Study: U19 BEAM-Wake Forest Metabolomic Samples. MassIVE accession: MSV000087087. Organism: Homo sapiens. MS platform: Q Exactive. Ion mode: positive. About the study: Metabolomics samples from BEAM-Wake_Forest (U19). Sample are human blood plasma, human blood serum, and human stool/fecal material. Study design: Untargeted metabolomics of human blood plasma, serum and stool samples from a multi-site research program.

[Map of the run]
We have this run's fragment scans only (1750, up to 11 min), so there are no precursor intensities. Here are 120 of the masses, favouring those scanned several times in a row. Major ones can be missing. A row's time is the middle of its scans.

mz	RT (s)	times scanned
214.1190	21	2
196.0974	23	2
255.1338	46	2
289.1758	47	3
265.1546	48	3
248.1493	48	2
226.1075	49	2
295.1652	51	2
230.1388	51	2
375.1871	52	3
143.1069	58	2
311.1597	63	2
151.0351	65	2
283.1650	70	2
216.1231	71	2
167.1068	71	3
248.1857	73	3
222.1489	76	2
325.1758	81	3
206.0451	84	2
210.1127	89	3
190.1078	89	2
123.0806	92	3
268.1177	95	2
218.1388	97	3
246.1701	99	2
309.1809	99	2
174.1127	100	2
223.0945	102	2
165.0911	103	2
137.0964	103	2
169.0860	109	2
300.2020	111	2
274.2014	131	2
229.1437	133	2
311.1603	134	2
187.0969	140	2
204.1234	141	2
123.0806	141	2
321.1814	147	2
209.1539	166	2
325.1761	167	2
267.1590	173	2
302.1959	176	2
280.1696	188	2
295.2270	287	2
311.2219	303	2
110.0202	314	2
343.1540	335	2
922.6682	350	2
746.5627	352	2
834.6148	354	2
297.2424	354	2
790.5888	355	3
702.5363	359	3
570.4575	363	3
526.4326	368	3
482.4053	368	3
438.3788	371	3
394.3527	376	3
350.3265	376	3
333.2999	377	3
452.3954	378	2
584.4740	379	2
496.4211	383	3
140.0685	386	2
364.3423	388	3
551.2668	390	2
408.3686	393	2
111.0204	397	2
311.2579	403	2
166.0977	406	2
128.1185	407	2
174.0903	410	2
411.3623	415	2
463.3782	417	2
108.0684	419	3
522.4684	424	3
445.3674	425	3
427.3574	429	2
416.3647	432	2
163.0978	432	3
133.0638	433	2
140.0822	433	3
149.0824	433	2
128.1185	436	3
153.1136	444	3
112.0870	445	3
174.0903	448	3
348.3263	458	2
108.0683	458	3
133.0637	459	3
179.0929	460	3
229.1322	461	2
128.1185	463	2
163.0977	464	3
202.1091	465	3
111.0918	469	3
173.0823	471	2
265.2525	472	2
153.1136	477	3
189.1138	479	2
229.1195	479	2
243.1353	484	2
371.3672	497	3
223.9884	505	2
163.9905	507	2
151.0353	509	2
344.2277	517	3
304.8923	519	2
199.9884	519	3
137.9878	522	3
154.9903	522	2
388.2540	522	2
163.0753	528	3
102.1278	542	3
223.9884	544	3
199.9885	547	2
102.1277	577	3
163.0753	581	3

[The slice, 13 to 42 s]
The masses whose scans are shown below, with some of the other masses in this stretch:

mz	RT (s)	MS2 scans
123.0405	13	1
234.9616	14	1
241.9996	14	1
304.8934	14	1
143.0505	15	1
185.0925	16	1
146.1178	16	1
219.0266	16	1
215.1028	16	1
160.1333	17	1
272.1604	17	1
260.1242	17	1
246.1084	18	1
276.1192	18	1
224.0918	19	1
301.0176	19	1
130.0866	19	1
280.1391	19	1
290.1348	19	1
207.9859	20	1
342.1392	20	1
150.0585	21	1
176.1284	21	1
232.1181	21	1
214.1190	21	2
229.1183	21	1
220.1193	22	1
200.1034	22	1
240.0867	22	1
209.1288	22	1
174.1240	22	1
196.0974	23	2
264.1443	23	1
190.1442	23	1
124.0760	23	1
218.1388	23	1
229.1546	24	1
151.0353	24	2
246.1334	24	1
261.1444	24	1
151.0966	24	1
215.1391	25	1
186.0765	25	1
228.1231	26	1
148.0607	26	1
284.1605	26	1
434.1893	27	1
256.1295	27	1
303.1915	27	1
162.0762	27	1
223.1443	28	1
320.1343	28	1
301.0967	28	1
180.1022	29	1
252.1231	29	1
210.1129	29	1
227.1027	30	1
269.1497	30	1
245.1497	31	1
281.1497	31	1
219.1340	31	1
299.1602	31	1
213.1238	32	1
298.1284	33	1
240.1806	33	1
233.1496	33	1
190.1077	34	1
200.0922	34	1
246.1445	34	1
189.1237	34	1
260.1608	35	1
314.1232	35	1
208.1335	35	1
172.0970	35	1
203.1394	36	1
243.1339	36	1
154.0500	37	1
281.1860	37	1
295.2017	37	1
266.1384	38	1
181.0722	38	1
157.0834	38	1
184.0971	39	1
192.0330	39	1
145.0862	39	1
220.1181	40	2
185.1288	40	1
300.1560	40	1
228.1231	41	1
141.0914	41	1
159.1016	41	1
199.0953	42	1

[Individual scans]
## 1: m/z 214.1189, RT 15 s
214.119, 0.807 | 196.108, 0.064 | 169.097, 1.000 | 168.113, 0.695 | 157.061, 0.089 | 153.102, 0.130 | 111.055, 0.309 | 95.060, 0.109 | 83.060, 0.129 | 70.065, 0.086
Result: Likely formula C9H15N3O3 ([M+H]+, ion C9H16N3O3+). Confidence 0.96. Class: Carboxylic acids and derivatives.
Candidates for C9H15N3O3 [M+H]+, with the chance of each:
  2-amino-3-[1-(2-hydroxypropyl)imidazol-4-yl]propanoic acid, CC(O)Cn1cnc(CC(N)C(=O)O)c1 (14%)
  2-amino-3-[3-(2-hydroxypropyl)imidazol-4-yl]propanoic acid, CC(O)Cn1cncc1CC(N)C(=O)O (4%)
  none of these (82%)
Annotated peaks:
  214.119 = precursor
  196.108 = C9H14N3O2+ loss of H2O
  169.097 = C8H13N2O2+ loss of CH3NO
  168.113 = C8H14N3O+ loss of CH2O2
  157.061 = C6H9N2O3+ loss of C3H7N
  153.102 = C8H13N2O+ loss of CH3NO2
  111.055 = C5H7N2O+
  95.060 = C5H7N2+
  83.060 = C4H7N2+
  70.065 = C4H8N+

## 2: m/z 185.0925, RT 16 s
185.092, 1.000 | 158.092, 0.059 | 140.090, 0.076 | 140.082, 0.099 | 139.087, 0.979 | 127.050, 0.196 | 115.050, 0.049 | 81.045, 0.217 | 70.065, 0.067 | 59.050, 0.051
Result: The ion is C8H13N2O3+. Confidence 0.99.
Annotated peaks:
  185.092 = precursor
  139.087 = C7H11N2O+ loss of CH2O2
  127.050 = C5H7N2O2+ loss of C3H6O
  115.050 = C4H7N2O2+ loss of C4H6O
  81.045 = C4H5N2+
  70.065 = C4H8N+
  59.050 = C3H7O+

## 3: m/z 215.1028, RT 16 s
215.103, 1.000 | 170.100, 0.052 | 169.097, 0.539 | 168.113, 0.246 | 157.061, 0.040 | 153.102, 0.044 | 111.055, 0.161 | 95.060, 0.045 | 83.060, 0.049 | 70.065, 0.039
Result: Likely formula C9H14N2O4 ([M+H]+, ion C9H15N2O4+). Confidence 0.95.
Annotated peaks:
  215.103 = precursor
  169.097 = C8H13N2O2+ loss of CH2O2
  157.061 = C6H9N2O3+ loss of C3H6O
  153.102 = C8H13N2O+ loss of CH2O3
  111.055 = C5H7N2O+
  95.060 = C5H7N2+
  83.060 = C4H7N2+
  70.065 = C4H8N+

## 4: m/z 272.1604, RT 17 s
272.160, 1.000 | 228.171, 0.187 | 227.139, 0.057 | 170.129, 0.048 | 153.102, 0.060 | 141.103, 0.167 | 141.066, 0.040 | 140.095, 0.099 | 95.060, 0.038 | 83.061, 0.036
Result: The ion is C12H22N3O4+. Confidence 0.93. Class: Carboxylic acids and derivatives.
Annotated peaks:
  272.160 = precursor
  228.171 = C11H22N3O2+ loss of CO2
  227.139 = C11H19N2O3+ loss of CH3NO
  170.129 = C8H16N3O+
  153.102 = C8H13N2O+
  141.103 = C7H13N2O+
  141.066 = C6H9N2O2+
  95.060 = C5H7N2+
  83.061 = C4H7N2+

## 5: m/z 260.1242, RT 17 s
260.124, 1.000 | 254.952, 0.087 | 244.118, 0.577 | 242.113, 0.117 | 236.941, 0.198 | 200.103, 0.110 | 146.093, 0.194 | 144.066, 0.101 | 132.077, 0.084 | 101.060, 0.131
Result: Best ion formula, uncertain: C10H18N3O5+.

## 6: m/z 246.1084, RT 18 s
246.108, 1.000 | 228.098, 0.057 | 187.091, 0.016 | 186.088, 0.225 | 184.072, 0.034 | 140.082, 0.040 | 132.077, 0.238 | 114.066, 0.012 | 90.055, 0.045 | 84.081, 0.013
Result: The ion is C9H16N3O5+. Confidence 0.97.
Annotated peaks:
  246.108 = precursor
  228.098 = C9H14N3O4+ loss of H2O
  186.088 = C7H12N3O3+ loss of C2H4O2
  140.082 = C6H10N3O+
  132.077 = C4H10N3O2+
  114.066 = C4H8N3O+
  90.055 = C3H8NO2+
  84.081 = C5H10N+

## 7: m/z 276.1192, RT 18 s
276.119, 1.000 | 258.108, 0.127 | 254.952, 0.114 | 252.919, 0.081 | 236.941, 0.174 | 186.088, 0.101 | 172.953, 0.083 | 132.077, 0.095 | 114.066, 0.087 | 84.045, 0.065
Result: Best ion formula, uncertain: C10H18N3O6+. Confidence 0.79. Class: Carboxylic acids and derivatives. A better scan would help confirm this.
Annotated peaks:
  276.119 = precursor
  258.108 = C10H16N3O5+ loss of H2O
  186.088 = C7H12N3O3+ loss of C3H6O3
  132.077 = C4H10N3O2+
  114.066 = C4H8N3O+
  84.045 = C4H6NO+

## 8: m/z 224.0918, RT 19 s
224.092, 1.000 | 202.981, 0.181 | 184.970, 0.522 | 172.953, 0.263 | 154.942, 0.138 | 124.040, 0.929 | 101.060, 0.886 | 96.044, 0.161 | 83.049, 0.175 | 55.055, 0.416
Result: The ion is C11H14NO4+. A better scan would help confirm this. Confidence 0.97.
Annotated peaks:
  224.092 = precursor
  124.040 = C6H6NO2+
  101.060 = C5H9O2+
  96.044 = C5H6NO+
  83.049 = C5H7O+
  55.055 = C4H7+

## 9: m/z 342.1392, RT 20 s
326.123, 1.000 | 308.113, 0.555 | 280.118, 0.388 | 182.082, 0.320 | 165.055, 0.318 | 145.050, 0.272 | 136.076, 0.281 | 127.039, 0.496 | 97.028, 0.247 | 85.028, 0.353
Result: The ion is C12H24NO10+. A better scan would help confirm this. Confidence 0.95.
Annotated peaks:
  182.082 = C9H12NO3+
  165.055 = C9H9O3+
  145.050 = C6H9O4+
  127.039 = C6H7O3+
  97.028 = C5H5O2+
  85.028 = C4H5O2+

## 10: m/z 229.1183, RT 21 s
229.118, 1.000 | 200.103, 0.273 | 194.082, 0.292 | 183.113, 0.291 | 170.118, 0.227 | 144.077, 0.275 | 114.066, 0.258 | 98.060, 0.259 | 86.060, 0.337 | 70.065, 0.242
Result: The ion is C10H17N2O4+. Confidence 1.00.
Annotated peaks:
  229.118 = precursor
  194.082 = C10H12NO3+ loss of H2O + NH3
  183.113 = C9H15N2O2+ loss of CH2O2
  170.118 = C9H16NO2+ loss of CHNO2
  98.060 = C5H8NO+
  86.060 = C4H8NO+
  70.065 = C4H8N+

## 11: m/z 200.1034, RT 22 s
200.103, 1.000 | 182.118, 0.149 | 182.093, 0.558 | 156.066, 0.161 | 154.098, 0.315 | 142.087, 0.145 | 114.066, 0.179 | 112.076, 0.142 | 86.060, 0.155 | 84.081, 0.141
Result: Best ion formula, uncertain: C8H14N3O3+. Confidence 0.77.
Annotated peaks:
  200.103 = precursor
  182.093 = C8H12N3O2+ loss of H2O
  156.066 = C7H10NO3+ loss of CH4N2
  154.098 = C7H12N3O+ loss of CH2O2
  142.087 = C7H12NO2+ loss of CH2N2O
  114.066 = C4H8N3O+ loss of C4H6O2
  112.076 = C6H10NO+ loss of C2H4N2O2
  86.060 = C4H8NO+
  84.081 = C5H10N+

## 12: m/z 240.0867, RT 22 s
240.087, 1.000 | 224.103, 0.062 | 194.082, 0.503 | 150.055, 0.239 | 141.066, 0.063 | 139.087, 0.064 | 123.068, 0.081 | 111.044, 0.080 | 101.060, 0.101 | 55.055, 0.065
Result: The ion is C11H14NO5+. Confidence 0.99.
Annotated peaks:
  240.087 = precursor
  194.082 = C10H12NO3+ loss of CH2O2
  150.055 = C8H8NO2+ loss of C3H6O3
  123.068 = C7H9NO+•
  111.044 = C6H7O2+
  101.060 = C5H9O2+
  55.055 = C4H7+

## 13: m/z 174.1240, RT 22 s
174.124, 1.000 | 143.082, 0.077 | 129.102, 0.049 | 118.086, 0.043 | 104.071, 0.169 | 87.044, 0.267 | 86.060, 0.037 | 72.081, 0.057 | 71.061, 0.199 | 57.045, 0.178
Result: Likely formula C7H15N3O2 ([M+H]+, ion C7H16N3O2+). Confidence 0.98. Class: Carboxylic acids and derivatives.
Candidates for C7H15N3O2 [M+H]+, with the chance of each:
  CN=C(NC)NCCCC(=O)O (in silico) (21%)
  none of these (79%)
Annotated peaks:
  174.124 = precursor
  143.082 = C6H11N2O2+ loss of CH5N
  129.102 = C6H13N2O+ loss of CH3NO
  118.086 = C5H12NO2+ loss of C2H4N2
  104.071 = C4H10NO2+ loss of C3H6N2
  87.044 = C4H7O2+ loss of C3H9N3
  86.060 = C4H8NO+ loss of C3H8N2O
  72.081 = C4H10N+
  71.061 = C3H7N2+
  57.045 = C2H5N2+

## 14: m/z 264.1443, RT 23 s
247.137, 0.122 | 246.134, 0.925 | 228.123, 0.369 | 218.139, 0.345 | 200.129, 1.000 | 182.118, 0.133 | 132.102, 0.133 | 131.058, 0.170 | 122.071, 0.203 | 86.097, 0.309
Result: Level 3: related to the [M+H]+ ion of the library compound, CC(C)(C)C(N)C(=O)OCC(=O)C(O)C(O)C(O)CO, with -CH2O (-30.0106 Da). (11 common, 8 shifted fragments) Likely C11H21NO6, observed as [M+H]+. Treat the relationship as a lead only.
Annotated peaks:
  246.134 = C11H20NO5+ loss of H2O
  228.123 = C11H18NO4+ loss of 2 H2O
  218.139 = C10H20NO4+ loss of CH2O2
  200.129 = C10H18NO3+ loss of CH2O2 + H2O
  182.118 = C10H16NO2+
  132.102 = C6H14NO2+
  86.097 = C5H12N+

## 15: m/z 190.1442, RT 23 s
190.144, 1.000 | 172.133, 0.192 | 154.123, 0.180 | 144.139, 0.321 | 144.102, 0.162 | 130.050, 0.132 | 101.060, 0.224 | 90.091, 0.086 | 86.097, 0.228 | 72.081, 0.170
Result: Likely formula C9H19NO3 ([M+H]+, ion C9H20NO3+). Confidence 0.91.
Annotated peaks:
  190.144 = precursor
  172.133 = C9H18NO2+ loss of H2O
  154.123 = C9H16NO+ loss of 2 H2O
  144.139 = C8H18NO+ loss of CH2O2
  144.102 = C7H14NO2+ loss of C2H6O
  101.060 = C5H9O2+ loss of C4H11NO
  90.091 = C4H12NO+
  86.097 = C5H12N+
  72.081 = C4H10N+

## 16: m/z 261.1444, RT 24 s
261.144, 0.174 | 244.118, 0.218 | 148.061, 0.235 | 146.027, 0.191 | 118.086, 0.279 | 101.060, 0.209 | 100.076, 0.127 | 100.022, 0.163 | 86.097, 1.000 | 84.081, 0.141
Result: [M+H]+ of C11H20N2O5; a weak lead is Leu-Glu, CC(C)CC(N)C(=O)NC(CCC(=O)O)C(=O)O or something close to it. Confidence 0.55. Class: Carboxylic acids and derivatives.
Annotated peaks:
  261.144 = precursor
  244.118 = C11H18NO5+ loss of NH3
  148.061 = C5H10NO4+
  118.086 = C5H12NO2+
  101.060 = C5H9O2+
  100.076 = C5H10NO+
  86.097 = C5H12N+
  84.081 = C5H10N+

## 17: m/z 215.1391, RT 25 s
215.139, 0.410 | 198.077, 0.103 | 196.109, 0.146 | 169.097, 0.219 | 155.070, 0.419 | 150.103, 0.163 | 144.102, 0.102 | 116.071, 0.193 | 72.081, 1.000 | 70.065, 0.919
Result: Likely formula C10H18N2O3 ([M+H]+, ion C10H19N2O3+). Confidence 0.98. Class: Carboxylic acids and derivatives.
Annotated peaks:
  215.139 = precursor
  169.097 = C8H13N2O2+ loss of C2H6O
  155.070 = C8H11O3+ loss of C2H8N2
  144.102 = C7H14NO2+ loss of C3H5NO
  116.071 = C5H10NO2+ loss of C5H9NO
  72.081 = C4H10N+
  70.065 = C4H8N+

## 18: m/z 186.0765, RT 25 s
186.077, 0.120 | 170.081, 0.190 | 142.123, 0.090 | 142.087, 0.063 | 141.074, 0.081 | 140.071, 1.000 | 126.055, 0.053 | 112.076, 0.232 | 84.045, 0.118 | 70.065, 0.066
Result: The ion is C8H12NO4+. Confidence 1.00.
Candidates for C8H11NO4 [M+H]+, with the chance of each:
  1-(2-oxopropanoyl)pyrrolidine-2-carboxylic acid, CC(=O)C(=O)N1CCCC1C(=O)O (23%)
  none of these (77%)
Annotated peaks:
  186.077 = precursor
  142.087 = C7H12NO2+ loss of CO2
  140.071 = C7H10NO2+ loss of CH2O2
  126.055 = C6H8NO2+ loss of C2H4O2
  112.076 = C6H10NO+ loss of C2H2O3
  84.045 = C4H6NO+
  70.065 = C4H8N+

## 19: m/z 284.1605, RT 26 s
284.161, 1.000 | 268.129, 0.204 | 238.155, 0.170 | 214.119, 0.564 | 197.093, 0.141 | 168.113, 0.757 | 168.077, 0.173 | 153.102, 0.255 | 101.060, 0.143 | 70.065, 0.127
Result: The ion is C13H22N3O4+. Confidence 1.00. Class: Carboxylic acids and derivatives.
Annotated peaks:
  284.161 = precursor
  268.129 = C12H18N3O4+ loss of CH4
  238.155 = C12H20N3O2+ loss of CH2O2
  214.119 = C9H16N3O3+ loss of C4H6O
  197.093 = C9H13N2O3+ loss of C4H9NO
  168.113 = C8H14N3O+
  168.077 = C7H10N3O2+
  153.102 = C8H13N2O+
  101.060 = C5H9O2+
  70.065 = C4H8N+

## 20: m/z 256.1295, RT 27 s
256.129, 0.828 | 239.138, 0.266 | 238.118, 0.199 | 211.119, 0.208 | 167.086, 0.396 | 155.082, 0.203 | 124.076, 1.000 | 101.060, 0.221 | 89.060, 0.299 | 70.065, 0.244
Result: Best ion formula, uncertain: C11H18N3O4+. Confidence 0.83.
Annotated peaks:
  256.129 = precursor
  238.118 = C11H16N3O3+ loss of H2O
  155.082 = C7H11N2O2+
  124.076 = C7H10NO+
  101.060 = C5H9O2+
  89.060 = C4H9O2+
  70.065 = C4H8N+

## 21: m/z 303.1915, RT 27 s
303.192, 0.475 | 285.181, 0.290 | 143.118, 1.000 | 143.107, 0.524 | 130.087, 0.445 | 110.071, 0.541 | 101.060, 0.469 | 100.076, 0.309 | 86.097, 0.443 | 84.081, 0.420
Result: Likely formula C14H26N2O5 ([M+H]+, ion C14H27N2O5+). Confidence 0.78.
Annotated peaks:
  303.192 = precursor
  285.181 = C14H25N2O4+ loss of H2O
  143.118 = C7H15N2O+
  143.107 = C8H15O2+
  130.087 = C6H12NO2+
  101.060 = C5H9O2+
  100.076 = C5H10NO+
  86.097 = C5H12N+
  84.081 = C5H10N+

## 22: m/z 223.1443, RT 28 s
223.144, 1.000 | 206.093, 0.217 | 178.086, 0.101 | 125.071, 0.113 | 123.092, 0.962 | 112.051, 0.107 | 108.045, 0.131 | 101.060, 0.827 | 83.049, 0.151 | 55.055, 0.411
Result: The ion is C12H19N2O2+. Confidence 0.96.
Annotated peaks:
  223.144 = precursor
  178.086 = C10H12NO2+ loss of C2H7N
  125.071 = C6H9N2O+ loss of C6H10O
  123.092 = C7H11N2+
  108.045 = C6H6NO+
  101.060 = C5H9O2+
  83.049 = C5H7O+
  55.055 = C4H7+

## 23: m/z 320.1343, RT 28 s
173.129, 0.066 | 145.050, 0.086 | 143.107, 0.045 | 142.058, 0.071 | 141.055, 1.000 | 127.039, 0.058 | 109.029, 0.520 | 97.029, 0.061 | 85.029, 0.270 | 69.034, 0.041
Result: Likely formula C13H18O8 ([M+NH4]+, ion C13H22NO8+). Confidence 0.98. Class: Organooxygen compounds.
Candidates for C13H18O8 [M+NH4]+, with the chance of each:
  Methoxybenzenediol + O-Hex, COc1cc(O)ccc1OC1OC(CO)C(O)C(O)C1O (26%)
  COc1cc(O)cc(OC2OC(CO)C(O)C(O)C2O)c1 (13%)
  Tachioside, COc1cc(OC2OC(CO)C(O)C(O)C2O)ccc1O (12%)
  COc1ccc(O)c(OC2OC(CO)C(O)C(O)C2O)c1 (7%)
  COc1c(O)cccc1OC1OC(CO)C(O)C(O)C1O (6%)
  none of these (36%)
Annotated peaks:
  145.050 = C6H9O4+
  143.107 = C8H15O2+
  141.055 = C7H9O3+
  127.039 = C6H7O3+
  109.029 = C6H5O2+
  97.029 = C5H5O2+
  85.029 = C4H5O2+
  69.034 = C4H5O+

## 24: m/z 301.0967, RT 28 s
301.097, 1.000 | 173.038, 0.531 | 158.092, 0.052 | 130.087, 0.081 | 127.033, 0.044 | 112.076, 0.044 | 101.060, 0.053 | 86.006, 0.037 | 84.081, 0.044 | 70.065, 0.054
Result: Formula C11H16N4O4S ([M+H]+), rings plus double bonds: 6. No structure assigned.
Annotated peaks:
  301.097 = precursor
  173.038 = C6H9N2O2S+
  158.092 = C6H12N3O2+
  130.087 = C6H12NO2+
  127.033 = C5H7N2S+
  112.076 = C6H10NO+
  101.060 = C5H9O2+
  86.006 = C3H4NS+
  84.081 = C5H10N+
  70.065 = C4H8N+

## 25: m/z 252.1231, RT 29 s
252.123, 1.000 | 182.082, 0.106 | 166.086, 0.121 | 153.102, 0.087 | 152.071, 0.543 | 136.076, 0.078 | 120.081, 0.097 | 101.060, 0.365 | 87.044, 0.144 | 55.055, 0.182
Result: The ion is C13H18NO4+. Confidence 1.00.
Annotated peaks:
  252.123 = precursor
  182.082 = C9H12NO3+ loss of C4H6O
  166.086 = C9H12NO2+ loss of C4H6O2
  152.071 = C8H10NO2+
  136.076 = C8H10NO+
  120.081 = C8H10N+
  101.060 = C5H9O2+
  87.044 = C4H7O2+
  55.055 = C4H7+

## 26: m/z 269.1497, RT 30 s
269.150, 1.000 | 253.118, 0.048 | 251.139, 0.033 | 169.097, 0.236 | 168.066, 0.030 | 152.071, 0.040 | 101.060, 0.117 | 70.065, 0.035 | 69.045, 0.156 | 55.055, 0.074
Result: Best ion formula, uncertain: C13H21N2O4+. Confidence 0.81.
Annotated peaks:
  269.150 = precursor
  253.118 = C12H17N2O4+ loss of CH4
  251.139 = C13H19N2O3+ loss of H2O
  169.097 = C8H13N2O2+
  168.066 = C8H10NO3+
  152.071 = C8H10NO2+
  101.060 = C5H9O2+
  70.065 = C4H8N+
  69.045 = C3H5N2+
  55.055 = C4H7+

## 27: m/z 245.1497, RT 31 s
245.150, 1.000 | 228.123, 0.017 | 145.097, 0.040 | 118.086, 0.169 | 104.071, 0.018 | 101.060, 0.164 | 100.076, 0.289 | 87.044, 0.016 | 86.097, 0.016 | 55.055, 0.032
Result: The ion is C11H21N2O4+. Confidence 0.98.
Annotated peaks:
  245.150 = precursor
  228.123 = C11H18NO4+ loss of NH3
  145.097 = C6H13N2O2+
  118.086 = C5H12NO2+
  104.071 = C4H10NO2+
  101.060 = C5H9O2+
  100.076 = C5H10NO+
  87.044 = C4H7O2+
  86.097 = C5H12N+
  55.055 = C4H7+

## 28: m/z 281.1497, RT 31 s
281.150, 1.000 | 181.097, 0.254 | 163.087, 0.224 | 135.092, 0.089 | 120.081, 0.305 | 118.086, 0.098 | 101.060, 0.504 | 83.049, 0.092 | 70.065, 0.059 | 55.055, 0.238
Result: Best ion formula, uncertain: C14H21N2O4+. This ion alone may not settle the call. Confidence 0.89.
Annotated peaks:
  281.150 = precursor
  181.097 = C9H13N2O2+
  163.087 = C9H11N2O+
  135.092 = C8H11N2+
  120.081 = C8H10N+
  118.086 = C5H12NO2+
  101.060 = C5H9O2+
  83.049 = C5H7O+
  70.065 = C4H8N+
  55.055 = C4H7+

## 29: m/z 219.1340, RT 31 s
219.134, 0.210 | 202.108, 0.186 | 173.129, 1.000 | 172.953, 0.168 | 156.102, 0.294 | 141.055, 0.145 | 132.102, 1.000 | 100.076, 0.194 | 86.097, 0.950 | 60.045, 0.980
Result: Likely formula C9H18N2O4 ([M+H]+, ion C9H19N2O4+). Confidence 0.98. Class: Carboxylic acids and derivatives.
Candidates for C9H18N2O4 [M+H]+, with the chance of each:
  Ser-Ile, CCC(C)C(NC(=O)C(N)CO)C(=O)O (6%)
  Serylleucine, CC(C)CC(NC(=O)C(N)CO)C(=O)O (5%)
  none of these (89%)
Annotated peaks:
  219.134 = precursor
  202.108 = C9H16NO4+ loss of NH3
  173.129 = C8H17N2O2+ loss of CH2O2
  156.102 = C8H14NO2+ loss of CH5NO2
  141.055 = C7H9O3+
  132.102 = C6H14NO2+ loss of C3H5NO2
  100.076 = C5H10NO+
  86.097 = C5H12N+
  60.045 = C2H6NO+

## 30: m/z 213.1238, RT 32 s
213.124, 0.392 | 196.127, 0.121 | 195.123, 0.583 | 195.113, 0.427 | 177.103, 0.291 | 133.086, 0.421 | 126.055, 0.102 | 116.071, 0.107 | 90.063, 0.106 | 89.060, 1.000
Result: Likely formula C10H16N2O3 ([M+H]+, ion C10H17N2O3+). Confidence 0.95.
Candidates for C10H16N2O3 [M+H]+, with the chance of each:
  OCCc1cnc(CCO)c(CCO)n1 (in silico) (13%)
  none of these (87%)
Annotated peaks:
  213.124 = precursor
  195.113 = C10H15N2O2+ loss of H2O
  177.103 = C10H13N2O+ loss of 2 H2O
  133.086 = C6H13O3+ loss of C4H4N2
  126.055 = C6H8NO2+ loss of C4H9NO
  116.071 = C5H10NO2+ loss of C5H7NO
  89.060 = C4H9O2+

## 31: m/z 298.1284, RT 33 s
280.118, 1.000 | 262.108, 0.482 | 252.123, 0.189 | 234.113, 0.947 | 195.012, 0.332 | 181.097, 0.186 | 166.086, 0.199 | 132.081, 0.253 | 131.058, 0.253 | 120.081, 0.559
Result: Likely formula C14H19NO6 ([M+H]+, ion C14H20NO6+). Confidence 0.95. Class: Carboxylic acids and derivatives.
Candidates for C14H19NO6 [M+H]+, with the chance of each:
  O=C(O)C(Cc1ccccc1)NCC1(O)OCC(O)C1O (24%)
  O=C(O)C(Cc1ccccc1)NCC(=O)C(O)C(O)CO (19%)
  none of these (57%)
Annotated peaks:
  280.118 = C14H18NO5+ loss of H2O
  262.108 = C14H16NO4+ loss of 2 H2O
  252.123 = C13H18NO4+ loss of CH2O2
  234.113 = C13H16NO3+ loss of CH2O2 + H2O
  166.086 = C9H12NO2+
  132.081 = C9H10N+
  120.081 = C8H10N+

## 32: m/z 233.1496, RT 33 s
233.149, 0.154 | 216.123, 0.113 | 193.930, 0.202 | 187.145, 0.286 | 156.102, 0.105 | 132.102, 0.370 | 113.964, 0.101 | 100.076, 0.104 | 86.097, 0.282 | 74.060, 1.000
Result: Likely formula C10H20N2O4 ([M+H]+, ion C10H21N2O4+). Confidence 0.94. Class: Carboxylic acids and derivatives.
Candidates for C10H20N2O4 [M+H]+, with the chance of each:
  Thr-Ile, CCC(C)C(NC(=O)C(N)C(C)O)C(=O)O (7%)
  Threonylleucine, CC(C)CC(NC(=O)C(N)C(C)O)C(=O)O (6%)
  none of these (87%)
Annotated peaks:
  233.149 = precursor
  216.123 = C10H18NO4+ loss of NH3
  187.145 = C9H19N2O2+ loss of CH2O2
  156.102 = C8H14NO2+ loss of C2H7NO2
  132.102 = C6H14NO2+
  100.076 = C5H10NO+
  86.097 = C5H12N+
  74.060 = C3H8NO+

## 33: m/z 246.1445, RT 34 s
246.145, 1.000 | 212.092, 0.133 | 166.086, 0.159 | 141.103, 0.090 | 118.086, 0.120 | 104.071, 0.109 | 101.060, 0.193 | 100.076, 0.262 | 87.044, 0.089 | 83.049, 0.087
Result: Likely formula C10H19N3O4 ([M+H]+, ion C10H20N3O4+). Confidence 0.97. Class: Carboxylic acids and derivatives.
Candidates for C10H19N3O4 [M+H]+, with the chance of each:
  Asparaginyl-Isoleucine, CCC(C)C(NC(=O)C(N)CC(N)=O)C(=O)O (6%)
  Asn-Leu, CC(C)CC(NC(=O)C(N)CC(N)=O)C(=O)O (5%)
  none of these (89%)
Annotated peaks:
  246.145 = precursor
  166.086 = C9H12NO2+
  141.103 = C7H13N2O+
  118.086 = C5H12NO2+
  104.071 = C4H10NO2+
  101.060 = C5H9O2+
  100.076 = C5H10NO+
  87.044 = C4H7O2+
  83.049 = C5H7O+

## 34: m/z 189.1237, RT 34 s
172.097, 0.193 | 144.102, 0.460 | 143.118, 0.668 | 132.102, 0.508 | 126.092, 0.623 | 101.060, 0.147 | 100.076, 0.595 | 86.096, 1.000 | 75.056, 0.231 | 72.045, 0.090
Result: Likely formula C8H16N2O3 ([M+H]+, ion C8H17N2O3+). Confidence 0.97. Class: Carboxylic acids and derivatives.
Candidates for C8H16N2O3 [M+H]+, with the chance of each:
  Gly-Ile, CCC(C)C(NC(=O)CN)C(=O)O (21%)
  Gly-Leu, CC(C)CC(NC(=O)CN)C(=O)O (4%)
  none of these (75%)
Annotated peaks:
  172.097 = C8H14NO3+ loss of NH3
  144.102 = C7H14NO2+ loss of CH3NO
  143.118 = C7H15N2O+ loss of CH2O2
  132.102 = C6H14NO2+ loss of C2H3NO
  126.092 = C7H12NO+ loss of CH5NO2
  101.060 = C5H9O2+ loss of C3H8N2O
  100.076 = C5H10NO+ loss of C3H7NO2
  86.096 = C5H12N+
  75.056 = C2H7N2O+
  72.045 = C3H6NO+

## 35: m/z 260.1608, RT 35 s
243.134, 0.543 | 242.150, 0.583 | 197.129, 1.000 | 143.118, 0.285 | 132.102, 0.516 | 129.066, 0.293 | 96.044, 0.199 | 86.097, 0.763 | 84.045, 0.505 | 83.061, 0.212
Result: Likely formula C11H21N3O4 ([M+H]+, ion C11H22N3O4+). Confidence 0.97. Class: Carboxylic acids and derivatives.
Candidates for C11H21N3O4 [M+H]+, with the chance of each:
  Gln-Ile, CCC(C)C(NC(=O)C(N)CCC(N)=O)C(=O)O (10%)
  Gln-Leu, CC(C)CC(NC(=O)C(N)CCC(N)=O)C(=O)O (6%)
  none of these (84%)
Annotated peaks:
  243.134 = C11H19N2O4+ loss of NH3
  242.150 = C11H20N3O3+ loss of H2O
  197.129 = C10H17N2O2+ loss of CH5NO2
  143.118 = C7H15N2O+
  132.102 = C6H14NO2+
  129.066 = C5H9N2O2+
  96.044 = C5H6NO+
  86.097 = C5H12N+
  84.045 = C4H6NO+
  83.061 = C4H7N2+

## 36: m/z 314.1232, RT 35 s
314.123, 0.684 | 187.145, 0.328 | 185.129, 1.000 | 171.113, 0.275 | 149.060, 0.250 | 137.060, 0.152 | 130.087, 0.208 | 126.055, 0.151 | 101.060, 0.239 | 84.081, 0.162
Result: The ion is C14H20NO7+. A better scan would help confirm this. Confidence 0.97.
Annotated peaks:
  314.123 = precursor
  149.060 = C9H9O2+
  137.060 = C8H9O2+
  130.087 = C6H12NO2+
  126.055 = C6H8NO2+
  101.060 = C5H9O2+
  84.081 = C5H10N+

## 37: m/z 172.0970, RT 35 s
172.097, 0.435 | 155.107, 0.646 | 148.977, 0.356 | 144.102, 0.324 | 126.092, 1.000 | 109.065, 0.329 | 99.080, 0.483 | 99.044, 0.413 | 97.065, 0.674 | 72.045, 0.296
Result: Elutes with scan 34, and together they fit one molecule, C8H16N2O3, as [M+H]+ there and [M+H-NH3]+ here. That would make the ion C8H14NO3+.
Annotated peaks:
  172.097 = precursor
  144.102 = C7H14NO2+ loss of CO
  126.092 = C7H12NO+ loss of CH2O2
  109.065 = C7H9O+ loss of CH5NO2
  99.080 = C6H11O+ loss of C2H3NO2
  99.044 = C5H7O2+ loss of C3H7NO
  97.065 = C6H9O+ loss of C2H5NO2
  72.045 = C3H6NO+

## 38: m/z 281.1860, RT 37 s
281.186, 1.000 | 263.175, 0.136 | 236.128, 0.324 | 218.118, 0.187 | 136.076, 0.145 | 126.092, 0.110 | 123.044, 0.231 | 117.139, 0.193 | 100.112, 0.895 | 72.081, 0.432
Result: Likely formula C15H24N2O3 ([M+H]+, ion C15H25N2O3+). Confidence 0.92. Class: Phenols.
Annotated peaks:
  281.186 = precursor
  263.175 = C15H23N2O2+ loss of H2O
  236.128 = C13H18NO3+ loss of C2H7N
  218.118 = C13H16NO2+
  136.076 = C8H10NO+
  126.092 = C7H12NO+
  123.044 = C7H7O2+
  117.139 = C6H17N2+
  100.112 = C6H14N+
  72.081 = C4H10N+

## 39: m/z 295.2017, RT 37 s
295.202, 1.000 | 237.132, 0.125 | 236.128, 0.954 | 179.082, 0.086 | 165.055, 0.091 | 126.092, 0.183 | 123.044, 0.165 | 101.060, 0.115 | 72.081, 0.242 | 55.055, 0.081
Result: The ion is C16H27N2O3+. Confidence 0.99.
Annotated peaks:
  295.202 = precursor
  236.128 = C13H18NO3+ loss of C3H9N
  179.082 = C9H11N2O2+
  165.055 = C9H9O3+
  126.092 = C7H12NO+
  123.044 = C7H7O2+
  101.060 = C5H9O2+
  72.081 = C4H10N+
  55.055 = C4H7+

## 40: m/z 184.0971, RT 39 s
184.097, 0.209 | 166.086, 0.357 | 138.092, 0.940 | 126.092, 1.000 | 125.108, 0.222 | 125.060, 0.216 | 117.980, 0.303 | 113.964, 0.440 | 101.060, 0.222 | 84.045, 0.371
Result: The ion is C9H14NO3+. Confidence 0.95.
Annotated peaks:
  184.097 = precursor
  166.086 = C9H12NO2+ loss of H2O
  138.092 = C8H12NO+ loss of CH2O2
  126.092 = C7H12NO+ loss of C2H2O2
  125.060 = C7H9O2+ loss of C2H5NO
  101.060 = C5H9O2+ loss of C4H5NO
  84.045 = C4H6NO+

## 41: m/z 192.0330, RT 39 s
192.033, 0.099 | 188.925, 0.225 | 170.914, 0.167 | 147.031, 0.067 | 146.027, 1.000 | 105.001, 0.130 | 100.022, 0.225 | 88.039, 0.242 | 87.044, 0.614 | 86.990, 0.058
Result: The ion is C6H10NO4S+. Confidence 0.99. Class: Carboxylic acids and derivatives. May be an in-source fragment.
Annotated peaks:
  192.033 = precursor
  146.027 = C5H8NO2S+ loss of CH2O2
  105.001 = C3H5O2S+ loss of C3H5NO2
  100.022 = C4H6NS+ loss of C2H4O4
  88.039 = C3H6NO2+
  87.044 = C4H7O2+
  86.990 = C3H3OS+

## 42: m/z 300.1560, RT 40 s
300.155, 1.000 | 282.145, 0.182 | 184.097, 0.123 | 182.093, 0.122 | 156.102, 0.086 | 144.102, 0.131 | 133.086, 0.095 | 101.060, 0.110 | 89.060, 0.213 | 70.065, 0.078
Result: Best ion formula, uncertain: C13H22N3O5+. Confidence 0.75.
Annotated peaks:
  300.155 = precursor
  282.145 = C13H20N3O4+ loss of H2O
  184.097 = C9H14NO3+
  182.093 = C8H12N3O2+
  156.102 = C8H14NO2+
  144.102 = C7H14NO2+
  133.086 = C6H13O3+
  101.060 = C5H9O2+
  89.060 = C4H9O2+
  70.065 = C4H8N+

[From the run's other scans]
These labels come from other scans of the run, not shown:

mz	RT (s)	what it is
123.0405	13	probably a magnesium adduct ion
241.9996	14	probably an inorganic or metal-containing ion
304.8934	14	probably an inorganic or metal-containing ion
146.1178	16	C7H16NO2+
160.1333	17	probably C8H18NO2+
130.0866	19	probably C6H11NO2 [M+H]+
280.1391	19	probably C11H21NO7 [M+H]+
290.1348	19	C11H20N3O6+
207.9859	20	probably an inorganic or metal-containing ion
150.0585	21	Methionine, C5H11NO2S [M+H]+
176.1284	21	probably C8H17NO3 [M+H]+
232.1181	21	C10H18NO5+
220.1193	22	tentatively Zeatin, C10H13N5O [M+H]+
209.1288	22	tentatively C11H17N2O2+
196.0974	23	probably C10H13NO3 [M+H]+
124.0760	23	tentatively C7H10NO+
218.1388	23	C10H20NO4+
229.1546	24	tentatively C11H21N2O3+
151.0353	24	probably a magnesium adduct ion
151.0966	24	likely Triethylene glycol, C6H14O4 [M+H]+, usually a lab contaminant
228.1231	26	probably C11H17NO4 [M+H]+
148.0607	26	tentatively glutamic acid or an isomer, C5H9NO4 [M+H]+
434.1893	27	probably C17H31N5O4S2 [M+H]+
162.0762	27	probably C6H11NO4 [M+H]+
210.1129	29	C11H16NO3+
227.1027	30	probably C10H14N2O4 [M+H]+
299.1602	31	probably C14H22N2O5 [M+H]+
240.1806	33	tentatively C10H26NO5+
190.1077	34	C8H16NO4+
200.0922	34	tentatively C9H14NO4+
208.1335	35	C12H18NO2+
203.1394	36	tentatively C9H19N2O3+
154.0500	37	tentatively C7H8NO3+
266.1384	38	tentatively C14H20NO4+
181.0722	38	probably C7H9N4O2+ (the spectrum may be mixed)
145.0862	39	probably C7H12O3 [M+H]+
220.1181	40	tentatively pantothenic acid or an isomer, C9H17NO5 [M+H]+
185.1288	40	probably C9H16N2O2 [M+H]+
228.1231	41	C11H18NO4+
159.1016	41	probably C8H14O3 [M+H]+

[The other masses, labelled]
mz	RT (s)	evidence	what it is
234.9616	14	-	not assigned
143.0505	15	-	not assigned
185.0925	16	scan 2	C8H13N2O3+
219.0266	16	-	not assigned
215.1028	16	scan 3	probably C9H14N2O4 [M+H]+
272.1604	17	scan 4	C12H22N3O4+
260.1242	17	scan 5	tentatively C10H18N3O5+
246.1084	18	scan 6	C9H16N3O5+
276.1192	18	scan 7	tentatively C10H18N3O6+
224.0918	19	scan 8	probably C11H14NO4+
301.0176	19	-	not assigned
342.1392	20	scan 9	probably C12H24NO10+
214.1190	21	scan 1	probably C9H15N3O3 [M+H]+
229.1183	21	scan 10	C10H17N2O4+
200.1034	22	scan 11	tentatively C8H14N3O3+
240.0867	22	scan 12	C11H14NO5+
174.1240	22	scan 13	probably C7H15N3O2 [M+H]+
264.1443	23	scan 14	probably C11H21NO6 [M+H]+
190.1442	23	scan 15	probably C9H19NO3 [M+H]+
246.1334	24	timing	probably [M+H-H2O]+ of the molecule that gives 264.1443 (C11H21NO6)
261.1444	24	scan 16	tentatively Leu-Glu or an isomer, C11H20N2O5 [M+H]+
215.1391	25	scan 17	probably C10H18N2O3 [M+H]+
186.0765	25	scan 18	C8H12NO4+
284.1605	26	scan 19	C13H22N3O4+
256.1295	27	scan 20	tentatively C11H18N3O4+
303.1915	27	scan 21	probably C14H26N2O5 [M+H]+
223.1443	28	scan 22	C12H19N2O2+
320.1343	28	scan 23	probably C13H18O8 [M+NH4]+
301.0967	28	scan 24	probably C11H16N4O4S [M+H]+
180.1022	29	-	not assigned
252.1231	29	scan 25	C13H18NO4+
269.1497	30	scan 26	tentatively C13H21N2O4+
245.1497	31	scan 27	C11H21N2O4+
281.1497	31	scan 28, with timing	probably [M+H-H2O]+ of the molecule that gives 299.1602 (C14H22N2O5)
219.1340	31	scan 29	probably C9H18N2O4 [M+H]+
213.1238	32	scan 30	probably C10H16N2O3 [M+H]+
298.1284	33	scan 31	probably C14H19NO6 [M+H]+
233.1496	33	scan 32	probably C10H20N2O4 [M+H]+
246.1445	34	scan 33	probably C10H19N3O4 [M+H]+
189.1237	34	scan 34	probably C8H16N2O3 [M+H]+
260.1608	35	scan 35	probably C11H21N3O4 [M+H]+
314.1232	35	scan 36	probably C14H20NO7+
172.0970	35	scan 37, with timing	probably [M+H-NH3]+ of the molecule that gives 189.1237 (C8H16N2O3)
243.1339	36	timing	probably [M+H-NH3]+ of the molecule that gives 260.1608 (C11H21N3O4)
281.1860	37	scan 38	probably C15H24N2O3 [M+H]+
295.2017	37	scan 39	C16H27N2O3+
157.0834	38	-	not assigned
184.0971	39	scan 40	C9H14NO3+
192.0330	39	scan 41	C6H10NO4S+
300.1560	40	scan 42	tentatively C13H22N3O5+
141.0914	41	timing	probably [M+H-H2O]+ of the molecule that gives 159.1016 (C8H14O3)
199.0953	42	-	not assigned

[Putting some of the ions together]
- At 23 s, 2 masses probably come from one molecule, C11H21NO6: 264.1443 [M+H]+ and 246.1334 [M+H-H2O]+.
- At 31 s, 2 masses probably come from one molecule, C14H22N2O5: 299.1602 [M+H]+ and 281.1497 [M+H-H2O]+.
- At 34 s, 2 masses probably come from one molecule, C8H16N2O3: 189.1237 [M+H]+ and 172.0970 [M+H-NH3]+.
- At 35 s, 2 masses probably come from one molecule, C11H21N3O4: 260.1608 [M+H]+ and 243.1339 [M+H-NH3]+.
- At 41 s, 2 masses probably come from one molecule, C8H14O3: 159.1016 [M+H]+ and 141.0914 [M+H-H2O]+.